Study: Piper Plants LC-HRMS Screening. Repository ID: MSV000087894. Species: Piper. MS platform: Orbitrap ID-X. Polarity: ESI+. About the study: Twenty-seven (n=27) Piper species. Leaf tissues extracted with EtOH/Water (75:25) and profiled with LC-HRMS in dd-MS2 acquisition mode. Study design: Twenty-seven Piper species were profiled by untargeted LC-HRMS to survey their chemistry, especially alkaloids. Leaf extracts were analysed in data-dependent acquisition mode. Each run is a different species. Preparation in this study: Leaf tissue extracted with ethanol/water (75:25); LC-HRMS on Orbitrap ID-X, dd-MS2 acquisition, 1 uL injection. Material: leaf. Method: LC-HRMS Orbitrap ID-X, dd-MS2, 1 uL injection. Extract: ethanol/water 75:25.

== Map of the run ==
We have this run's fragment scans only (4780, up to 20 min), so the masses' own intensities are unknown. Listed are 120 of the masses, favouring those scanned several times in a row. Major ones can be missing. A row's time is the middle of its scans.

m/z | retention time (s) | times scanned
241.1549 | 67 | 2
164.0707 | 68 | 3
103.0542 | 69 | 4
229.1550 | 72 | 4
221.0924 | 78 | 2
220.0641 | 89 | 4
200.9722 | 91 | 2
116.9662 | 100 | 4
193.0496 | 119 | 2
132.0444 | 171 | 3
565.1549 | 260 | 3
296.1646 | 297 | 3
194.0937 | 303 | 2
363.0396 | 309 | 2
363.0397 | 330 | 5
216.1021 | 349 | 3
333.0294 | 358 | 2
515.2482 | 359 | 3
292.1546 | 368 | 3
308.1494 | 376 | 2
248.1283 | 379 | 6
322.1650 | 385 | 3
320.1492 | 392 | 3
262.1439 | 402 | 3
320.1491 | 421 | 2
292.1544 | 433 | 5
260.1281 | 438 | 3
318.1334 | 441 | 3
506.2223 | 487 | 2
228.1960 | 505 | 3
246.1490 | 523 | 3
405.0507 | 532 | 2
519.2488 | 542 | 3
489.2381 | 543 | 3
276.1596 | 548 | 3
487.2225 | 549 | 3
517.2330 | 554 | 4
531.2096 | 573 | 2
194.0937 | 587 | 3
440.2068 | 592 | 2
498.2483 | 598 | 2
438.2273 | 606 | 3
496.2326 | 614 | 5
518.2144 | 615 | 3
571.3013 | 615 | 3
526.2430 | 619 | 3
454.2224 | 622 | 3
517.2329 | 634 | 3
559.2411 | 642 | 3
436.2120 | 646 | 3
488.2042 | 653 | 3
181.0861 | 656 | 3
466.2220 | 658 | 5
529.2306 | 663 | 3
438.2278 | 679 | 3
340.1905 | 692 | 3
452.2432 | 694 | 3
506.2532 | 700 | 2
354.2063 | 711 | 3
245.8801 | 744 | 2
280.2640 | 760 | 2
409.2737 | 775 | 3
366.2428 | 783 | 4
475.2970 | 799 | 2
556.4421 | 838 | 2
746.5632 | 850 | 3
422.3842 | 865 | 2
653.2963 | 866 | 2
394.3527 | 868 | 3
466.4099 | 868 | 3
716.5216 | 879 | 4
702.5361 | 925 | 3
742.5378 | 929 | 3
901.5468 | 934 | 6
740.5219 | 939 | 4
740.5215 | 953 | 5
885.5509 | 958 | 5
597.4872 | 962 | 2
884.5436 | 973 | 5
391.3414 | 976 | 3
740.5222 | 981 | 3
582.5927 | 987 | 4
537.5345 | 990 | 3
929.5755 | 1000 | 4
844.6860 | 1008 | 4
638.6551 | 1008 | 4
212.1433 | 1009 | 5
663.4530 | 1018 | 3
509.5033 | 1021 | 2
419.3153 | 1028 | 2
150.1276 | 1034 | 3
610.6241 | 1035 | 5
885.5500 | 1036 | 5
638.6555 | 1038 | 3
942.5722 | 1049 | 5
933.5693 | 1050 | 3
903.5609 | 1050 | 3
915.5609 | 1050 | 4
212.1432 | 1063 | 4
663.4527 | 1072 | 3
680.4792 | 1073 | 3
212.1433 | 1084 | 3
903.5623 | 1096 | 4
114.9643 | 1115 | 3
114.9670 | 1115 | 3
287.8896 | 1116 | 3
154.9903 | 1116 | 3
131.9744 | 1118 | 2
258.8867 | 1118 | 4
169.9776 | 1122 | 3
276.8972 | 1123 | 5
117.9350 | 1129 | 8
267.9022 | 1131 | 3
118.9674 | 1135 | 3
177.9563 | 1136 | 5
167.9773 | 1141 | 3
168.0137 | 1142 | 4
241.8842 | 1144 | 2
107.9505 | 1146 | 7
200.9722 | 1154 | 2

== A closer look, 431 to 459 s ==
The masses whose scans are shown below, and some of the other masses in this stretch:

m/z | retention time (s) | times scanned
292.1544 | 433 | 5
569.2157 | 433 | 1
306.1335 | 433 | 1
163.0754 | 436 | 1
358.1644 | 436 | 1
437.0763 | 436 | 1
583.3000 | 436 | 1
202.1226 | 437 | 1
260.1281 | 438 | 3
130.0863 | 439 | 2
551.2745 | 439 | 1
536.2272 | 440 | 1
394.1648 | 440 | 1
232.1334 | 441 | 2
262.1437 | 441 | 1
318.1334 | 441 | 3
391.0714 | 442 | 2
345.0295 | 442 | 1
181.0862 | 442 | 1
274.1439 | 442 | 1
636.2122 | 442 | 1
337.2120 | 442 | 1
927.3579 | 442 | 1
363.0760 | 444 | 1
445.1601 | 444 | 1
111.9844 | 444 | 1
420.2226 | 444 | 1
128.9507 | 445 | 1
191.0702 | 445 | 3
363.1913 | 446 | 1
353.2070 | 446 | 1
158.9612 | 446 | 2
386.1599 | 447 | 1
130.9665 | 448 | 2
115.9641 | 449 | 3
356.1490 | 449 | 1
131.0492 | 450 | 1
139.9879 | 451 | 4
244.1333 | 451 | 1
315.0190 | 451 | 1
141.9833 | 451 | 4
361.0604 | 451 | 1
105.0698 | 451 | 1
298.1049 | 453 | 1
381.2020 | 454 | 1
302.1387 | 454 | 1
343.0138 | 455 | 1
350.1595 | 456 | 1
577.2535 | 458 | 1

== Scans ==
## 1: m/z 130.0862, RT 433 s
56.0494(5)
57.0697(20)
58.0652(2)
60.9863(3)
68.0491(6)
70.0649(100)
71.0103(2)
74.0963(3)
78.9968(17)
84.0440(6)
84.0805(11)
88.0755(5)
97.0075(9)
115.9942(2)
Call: Ion formula C6H12NO2+; adduct and structure open.
Fragment ions:
56.0494: C3H6N+ (C3H6O2 lost)
57.0697: C4H9+ (C2H3NO2 lost)
68.0491: C4H6N+ (C2H6O2 lost)
70.0649: C4H8N+ (C2H4O2 lost)
84.0440: C4H6NO+ (C2H6O lost)
84.0805: C5H10N+ (CH2O2 lost)
88.0755: C4H10NO+ (C2H2O lost)

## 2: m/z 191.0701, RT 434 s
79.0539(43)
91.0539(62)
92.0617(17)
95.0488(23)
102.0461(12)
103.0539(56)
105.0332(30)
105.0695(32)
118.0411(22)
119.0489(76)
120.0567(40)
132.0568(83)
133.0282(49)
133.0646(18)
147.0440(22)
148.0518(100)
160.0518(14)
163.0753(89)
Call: [M+H-H2O]+ of 3,4-Dimethoxycinnamic acid (C11H12O4); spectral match. COc1ccc(C=CC(=O)O)cc1OC. Compound class: Phenylpropanoids and polyketides > Cinnamic acids and derivatives.
Fragment ions:
79.0539: C6H7+
91.0539: C7H7+ benzyl/tropylium
92.0617: C7H8+•
95.0488: C6H7O+ (C5H4O2 lost)
102.0461: C8H6+•
103.0539: C8H7+ (C3H4O3 lost)
105.0332: C7H5O+ (C4H6O2 lost)
105.0695: C8H9+ (C3H2O3 lost)
118.0411: C8H6O+•
119.0489: C8H7O+ (C3H4O2 lost)
120.0567: C8H8O+•
132.0568: C9H8O+•
133.0282: C8H5O2+ (C3H6O lost)
133.0646: C9H9O+ (C2H2O2 lost)
147.0440: C9H7O2+ coumaroyl acylium
148.0518: C9H8O2+•
160.0518: C10H8O2+•
163.0753: C10H11O2+ (CO lost)

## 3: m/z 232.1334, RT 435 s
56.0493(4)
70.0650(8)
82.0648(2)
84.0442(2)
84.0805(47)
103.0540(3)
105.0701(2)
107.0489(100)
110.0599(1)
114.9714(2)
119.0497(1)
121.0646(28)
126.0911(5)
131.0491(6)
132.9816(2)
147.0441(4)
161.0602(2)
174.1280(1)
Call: Ion C14H18NO2+, likely [M+H]+ of C14H17NO2; structure open.
Chance of each structure for C14H17NO2 [M+H]+:
2-[(2-hydroxyphenyl)methyl]-1-azabicyclo[2.2.2]octan-3-one, O=C1C2CCN(CC2)C1Cc1ccccc1O (0.14)
2-[(4-hydroxyphenyl)methyl]-1-azabicyclo[2.2.2]octan-3-one, O=C1C2CCN(CC2)C1Cc1ccc(O)cc1 (0.06)
O=C(CCc1ccc(O)cc1)N1C=CCCC1 (in silico) (0.03)
something else (0.77)
Fragment ions:
70.0650: C4H8N+
84.0805: C5H10N+
107.0489: C7H7O+
121.0646: C8H9O+
126.0911: C7H12NO+
131.0491: C9H7O+

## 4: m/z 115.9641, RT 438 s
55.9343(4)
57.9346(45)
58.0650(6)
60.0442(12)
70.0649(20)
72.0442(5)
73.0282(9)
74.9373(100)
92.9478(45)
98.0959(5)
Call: Probably not a sample metabolite as such: nickel adduct ion, NiC2H4NO+.

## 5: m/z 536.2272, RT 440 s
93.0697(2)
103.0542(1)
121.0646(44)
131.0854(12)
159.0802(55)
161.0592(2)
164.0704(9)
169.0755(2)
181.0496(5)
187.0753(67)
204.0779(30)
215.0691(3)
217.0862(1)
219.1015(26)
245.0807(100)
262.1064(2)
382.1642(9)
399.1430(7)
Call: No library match. Tentative formulas, best first: C30H34NO8+ 0.57. Under C30H34NO8+: peaks explained: 399.1430 C22H23O7+, 382.1642 C22H24NO5+, 245.0807 C14H13O4+, 219.1015 C13H15O3+, 187.0753 C12H11O2+, 181.0496 C9H9O4+, 164.0704 C9H10NO2+, 159.0802 C11H11O+, 131.0854 C10H11+, 121.0646 C8H9O+.

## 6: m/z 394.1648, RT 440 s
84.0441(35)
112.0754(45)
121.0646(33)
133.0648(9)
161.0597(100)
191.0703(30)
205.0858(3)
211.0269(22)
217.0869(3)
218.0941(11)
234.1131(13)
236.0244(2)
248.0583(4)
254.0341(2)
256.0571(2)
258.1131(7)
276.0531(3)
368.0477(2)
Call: Best ion formula, uncertain: C23H24NO5+.
Fragment ions:
84.0441: C4H6NO+
112.0754: C6H10NO+
121.0646: C8H9O+
133.0648: C9H9O+
161.0597: C10H9O2+
191.0703: C11H11O3+
218.0941: C13H14O3+•

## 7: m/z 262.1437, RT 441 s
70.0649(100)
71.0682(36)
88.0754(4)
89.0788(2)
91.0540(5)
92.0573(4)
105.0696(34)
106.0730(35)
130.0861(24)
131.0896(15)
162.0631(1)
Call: Ion C15H20NO3+, likely [M+H]+ of C15H19NO3; structure open.
Fragment ions:
70.0649: C4H8N+
91.0540: C7H7+
105.0696: C8H9+
130.0861: C6H12NO2+

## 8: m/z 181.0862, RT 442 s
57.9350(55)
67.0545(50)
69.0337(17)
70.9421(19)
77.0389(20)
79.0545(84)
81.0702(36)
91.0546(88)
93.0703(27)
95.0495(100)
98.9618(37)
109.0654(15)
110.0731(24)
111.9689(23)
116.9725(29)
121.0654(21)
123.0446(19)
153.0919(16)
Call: Ion formula C10H13O3+; adduct and structure open.
Fragment ions:
67.0545: C5H7+
69.0337: C4H5O+
77.0389: C6H5+
79.0545: C6H7+
81.0702: C6H9+
91.0546: C7H7+ (C3H6O3 lost)
93.0703: C7H9+ (C3H4O3 lost)
95.0495: C6H7O+ (C4H6O2 lost)
109.0654: C7H9O+ (C3H4O2 lost)
121.0654: C8H9O+ (C2H4O2 lost)
123.0446: C7H7O2+ (C3H6O lost)

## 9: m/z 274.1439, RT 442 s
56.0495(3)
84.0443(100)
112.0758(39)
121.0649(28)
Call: Ion formula C16H20NO3+; adduct and structure open.
Fragment ions:
84.0443: C4H6NO+
112.0758: C6H10NO+
121.0649: C8H9O+

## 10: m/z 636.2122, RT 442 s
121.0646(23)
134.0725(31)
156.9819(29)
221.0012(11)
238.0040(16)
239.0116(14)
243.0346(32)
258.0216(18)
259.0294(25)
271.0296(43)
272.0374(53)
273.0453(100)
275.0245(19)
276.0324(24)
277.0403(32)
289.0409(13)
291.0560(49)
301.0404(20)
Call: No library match. Tentative formulas, best first: C24H39NNaO17+ 0.16. By mass alone: 121.0646 C8H9O+.

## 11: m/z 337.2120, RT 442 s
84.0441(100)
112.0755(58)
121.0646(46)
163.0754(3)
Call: Best ion formula, uncertain: C18H29N2O4+.
Fragment ions:
84.0441: C4H6NO+
112.0755: C6H10NO+
121.0646: C8H9O+

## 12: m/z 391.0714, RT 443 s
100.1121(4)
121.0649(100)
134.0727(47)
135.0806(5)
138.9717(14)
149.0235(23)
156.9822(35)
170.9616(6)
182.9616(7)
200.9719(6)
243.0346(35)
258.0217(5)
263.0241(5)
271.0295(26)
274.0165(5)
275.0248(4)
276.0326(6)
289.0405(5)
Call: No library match. Tentative formulas, best first: C16H15N4O6S+ 0.10. By mass alone: 121.0649 C8H9O+.

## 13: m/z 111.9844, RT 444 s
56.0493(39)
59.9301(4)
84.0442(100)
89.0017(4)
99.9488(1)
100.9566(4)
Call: Likely inorganic or metal-containing ion. This scan alone may not settle the call.

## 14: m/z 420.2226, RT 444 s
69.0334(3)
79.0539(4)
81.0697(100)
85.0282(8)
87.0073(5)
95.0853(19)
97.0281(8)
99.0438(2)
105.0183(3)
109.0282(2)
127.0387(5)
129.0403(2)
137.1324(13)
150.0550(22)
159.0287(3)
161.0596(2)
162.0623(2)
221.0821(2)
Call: Ion formula C19H34NO9+; adduct and structure open.
Fragment ions:
79.0539: C6H7+
81.0697: C6H9+
85.0282: C4H5O2+
87.0073: C3H3O3+
95.0853: C7H11+
97.0281: C5H5O2+
127.0387: C6H7O3+
137.1324: C10H17+
150.0550: C8H8NO2+

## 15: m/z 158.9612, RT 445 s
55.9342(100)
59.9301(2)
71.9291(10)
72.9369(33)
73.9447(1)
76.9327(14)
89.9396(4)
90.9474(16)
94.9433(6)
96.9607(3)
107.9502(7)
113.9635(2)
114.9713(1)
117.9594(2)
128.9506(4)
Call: Likely inorganic or metal-containing ion.

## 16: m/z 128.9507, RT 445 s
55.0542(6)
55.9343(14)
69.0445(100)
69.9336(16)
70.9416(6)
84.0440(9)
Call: Best ion formula, uncertain: C2H3Cl2O2+. This spectrum alone may not be enough to confirm it. Much of the strong signal is not assigned to this ion.

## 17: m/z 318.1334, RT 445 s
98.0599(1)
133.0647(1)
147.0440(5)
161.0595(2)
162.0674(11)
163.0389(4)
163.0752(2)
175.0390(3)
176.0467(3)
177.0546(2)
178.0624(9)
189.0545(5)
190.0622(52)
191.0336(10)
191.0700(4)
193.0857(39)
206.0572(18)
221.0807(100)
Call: Neutral formula C17H19NO5 ([M+H]+); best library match Piperlongumine, SMILES COc1cc(C=CC(=O)N2CCC=CC2=O)cc(OC)c1OC.
Fragment ions:
98.0599: C5H8NO+ from *N1CCC=CC1=O
133.0647: C9H9O+
147.0440: C9H7O2+ coumaroyl acylium
161.0595: C10H9O2+
162.0674: C10H10O2+•
163.0389: C9H7O3+ caffeoyl acylium
163.0752: C10H11O2+
175.0390: C10H7O3+
177.0546: C10H9O3+ feruloyl acylium
189.0545: C11H9O3+
190.0622: C11H10O3+•
191.0336: C10H7O4+
191.0700: C11H11O3+
193.0857: C11H13O3+ from *C=Cc1cc(OC)c(OC)c(OC)c1
206.0572: C11H10O4+•
221.0807: C12H13O4+ from *C(=O)C=Cc1cc(OC)c(OC)c(OC)c1

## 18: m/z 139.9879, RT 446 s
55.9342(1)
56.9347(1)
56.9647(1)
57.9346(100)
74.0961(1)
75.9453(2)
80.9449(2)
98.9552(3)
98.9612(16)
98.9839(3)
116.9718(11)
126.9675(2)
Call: Likely inorganic or metal-containing ion.

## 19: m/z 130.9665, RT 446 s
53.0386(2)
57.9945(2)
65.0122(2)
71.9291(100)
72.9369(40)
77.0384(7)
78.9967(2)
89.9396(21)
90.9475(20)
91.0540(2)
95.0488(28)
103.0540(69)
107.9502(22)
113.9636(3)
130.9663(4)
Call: Likely inorganic or metal-containing ion.

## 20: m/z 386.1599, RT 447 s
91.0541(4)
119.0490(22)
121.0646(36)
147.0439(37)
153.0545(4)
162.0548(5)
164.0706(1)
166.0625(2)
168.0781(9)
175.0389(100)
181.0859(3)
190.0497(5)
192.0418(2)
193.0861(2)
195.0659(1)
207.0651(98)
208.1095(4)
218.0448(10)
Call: Ion formula C21H24NO6+; adduct and structure open. Class: Cinnamic acids and derivatives.
Fragment ions:
91.0541: C7H7+
119.0490: C8H7O+
121.0646: C8H9O+
147.0439: C9H7O2+
162.0548: C9H8NO2+
175.0389: C10H7O3+
190.0497: C10H8NO3+
207.0651: C11H11O4+
218.0448: C11H8NO4+

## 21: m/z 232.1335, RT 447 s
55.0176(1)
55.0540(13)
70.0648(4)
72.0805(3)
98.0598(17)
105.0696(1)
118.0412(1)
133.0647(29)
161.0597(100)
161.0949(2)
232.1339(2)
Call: Ion C14H18NO2+, likely [M+H]+ of C14H17NO2; structure open. Class: Cinnamic acids and derivatives.
Fragment ions:
55.0540: C4H7+
70.0648: C4H8N+
98.0598: C5H8NO+
133.0647: C9H9O+ (C5H9NO lost)
161.0597: C10H9O2+ (C4H9N lost)
232.1339: precursor

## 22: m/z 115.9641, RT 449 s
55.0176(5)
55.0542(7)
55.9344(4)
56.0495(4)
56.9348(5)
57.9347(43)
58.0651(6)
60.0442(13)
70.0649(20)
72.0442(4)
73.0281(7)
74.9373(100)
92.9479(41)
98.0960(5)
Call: Probably not a sample metabolite as such: nickel adduct ion, NiC2H4NO+.

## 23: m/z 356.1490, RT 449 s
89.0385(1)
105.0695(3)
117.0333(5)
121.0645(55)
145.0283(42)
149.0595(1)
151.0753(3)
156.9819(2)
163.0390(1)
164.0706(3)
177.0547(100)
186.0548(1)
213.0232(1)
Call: Ion formula C20H22NO5+; adduct and structure open. Class: Cinnamic acids and derivatives.
Fragment ions:
117.0333: C8H5O+
121.0645: C8H9O+
145.0283: C9H5O2+
177.0547: C10H9O3+

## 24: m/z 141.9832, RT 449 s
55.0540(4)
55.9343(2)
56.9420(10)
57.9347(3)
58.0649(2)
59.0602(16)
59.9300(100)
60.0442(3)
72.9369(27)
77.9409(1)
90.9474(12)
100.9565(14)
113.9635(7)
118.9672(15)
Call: Likely inorganic or metal-containing ion.

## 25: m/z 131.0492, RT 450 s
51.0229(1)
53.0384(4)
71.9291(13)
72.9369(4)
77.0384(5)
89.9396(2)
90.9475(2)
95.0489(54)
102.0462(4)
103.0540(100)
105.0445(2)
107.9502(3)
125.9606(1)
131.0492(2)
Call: Ion formula C9H7O+; adduct and structure open.
Fragment ions:
77.0384: C6H5+ (C3H2O lost)
103.0540: C8H7+ (CO lost)
131.0492: precursor

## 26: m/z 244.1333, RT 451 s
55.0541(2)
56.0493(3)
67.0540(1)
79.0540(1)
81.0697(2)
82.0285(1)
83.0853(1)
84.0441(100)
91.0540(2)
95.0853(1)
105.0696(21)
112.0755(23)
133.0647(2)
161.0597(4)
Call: Ion formula C15H18NO2+; adduct and structure open.
Fragment ions:
84.0441: C4H6NO+
105.0696: C8H9+
112.0755: C6H10NO+
161.0597: C10H9O2+ (C5H9N lost)

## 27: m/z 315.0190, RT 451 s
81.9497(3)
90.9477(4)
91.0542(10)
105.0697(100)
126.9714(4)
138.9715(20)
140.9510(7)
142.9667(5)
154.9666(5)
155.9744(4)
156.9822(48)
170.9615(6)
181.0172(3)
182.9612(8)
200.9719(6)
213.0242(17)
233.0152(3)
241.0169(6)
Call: Likely inorganic or metal-containing ion.

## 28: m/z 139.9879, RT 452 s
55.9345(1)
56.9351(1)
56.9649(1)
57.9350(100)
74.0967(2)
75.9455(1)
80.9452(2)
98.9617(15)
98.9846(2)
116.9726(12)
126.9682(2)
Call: Likely inorganic or metal-containing ion.

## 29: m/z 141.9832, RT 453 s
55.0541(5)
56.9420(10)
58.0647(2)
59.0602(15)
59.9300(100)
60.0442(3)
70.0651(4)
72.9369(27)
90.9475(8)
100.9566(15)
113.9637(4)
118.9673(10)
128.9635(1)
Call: Likely inorganic or metal-containing ion.

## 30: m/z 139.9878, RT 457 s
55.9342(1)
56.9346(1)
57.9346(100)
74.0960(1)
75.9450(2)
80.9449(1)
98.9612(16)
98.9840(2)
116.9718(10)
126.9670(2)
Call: Likely inorganic or metal-containing ion.

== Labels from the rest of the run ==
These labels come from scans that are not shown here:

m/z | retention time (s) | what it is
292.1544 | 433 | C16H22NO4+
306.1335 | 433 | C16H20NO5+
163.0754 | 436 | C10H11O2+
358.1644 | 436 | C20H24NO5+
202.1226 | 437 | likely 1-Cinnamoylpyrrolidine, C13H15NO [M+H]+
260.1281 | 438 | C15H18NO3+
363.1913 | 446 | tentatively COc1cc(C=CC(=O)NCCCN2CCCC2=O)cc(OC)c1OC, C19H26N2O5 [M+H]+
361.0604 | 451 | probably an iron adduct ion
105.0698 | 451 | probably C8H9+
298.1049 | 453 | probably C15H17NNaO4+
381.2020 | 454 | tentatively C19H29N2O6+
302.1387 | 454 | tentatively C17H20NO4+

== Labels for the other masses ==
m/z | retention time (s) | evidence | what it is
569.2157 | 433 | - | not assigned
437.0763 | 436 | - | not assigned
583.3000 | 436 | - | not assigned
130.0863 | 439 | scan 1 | C6H12NO2+
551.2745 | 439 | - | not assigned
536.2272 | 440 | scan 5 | not assigned
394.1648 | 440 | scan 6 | tentatively C23H24NO5+
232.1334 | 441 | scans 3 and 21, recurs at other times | probably C14H17NO2 [M+H]+ (perhaps background, or a peak's tail)
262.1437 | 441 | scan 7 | probably C15H19NO3 [M+H]+
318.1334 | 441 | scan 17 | putatively Piperlongumine, C17H19NO5 [M+H]+
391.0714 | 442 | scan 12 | not assigned
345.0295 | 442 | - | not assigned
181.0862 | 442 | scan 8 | C10H13O3+
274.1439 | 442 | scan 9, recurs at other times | C16H20NO3+ (perhaps background, or a peak's tail)
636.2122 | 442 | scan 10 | not assigned
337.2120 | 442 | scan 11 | tentatively C18H29N2O4+
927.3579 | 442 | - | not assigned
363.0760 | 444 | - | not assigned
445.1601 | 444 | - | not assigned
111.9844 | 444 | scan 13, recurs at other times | probably an inorganic or metal-containing ion (perhaps background, or a peak's tail)
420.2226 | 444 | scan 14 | C19H34NO9+
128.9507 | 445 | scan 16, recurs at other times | tentatively C2H3Cl2O2+ (the spectrum may be mixed) (perhaps background, or a peak's tail)
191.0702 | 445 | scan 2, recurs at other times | putatively 3,4-Dimethoxycinnamic acid, C11H12O4 [M+H-H2O]+ (perhaps background, or a peak's tail)
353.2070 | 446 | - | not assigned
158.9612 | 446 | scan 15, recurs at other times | probably an inorganic or metal-containing ion (perhaps background, or a peak's tail)
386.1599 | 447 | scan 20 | C21H24NO6+
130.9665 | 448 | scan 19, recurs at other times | probably an inorganic or metal-containing ion (perhaps background, or a peak's tail)
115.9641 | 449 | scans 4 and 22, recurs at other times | probably a nickel adduct ion (perhaps background, or a peak's tail)
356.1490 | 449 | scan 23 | C20H22NO5+
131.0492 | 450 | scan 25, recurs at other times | C9H7O+ (perhaps background, or a peak's tail)
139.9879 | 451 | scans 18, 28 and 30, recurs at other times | probably an inorganic or metal-containing ion (perhaps background, or a peak's tail)
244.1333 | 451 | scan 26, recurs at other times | C15H18NO2+ (perhaps background, or a peak's tail)
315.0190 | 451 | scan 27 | probably an inorganic or metal-containing ion
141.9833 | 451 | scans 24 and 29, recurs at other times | probably an inorganic or metal-containing ion (perhaps background, or a peak's tail)
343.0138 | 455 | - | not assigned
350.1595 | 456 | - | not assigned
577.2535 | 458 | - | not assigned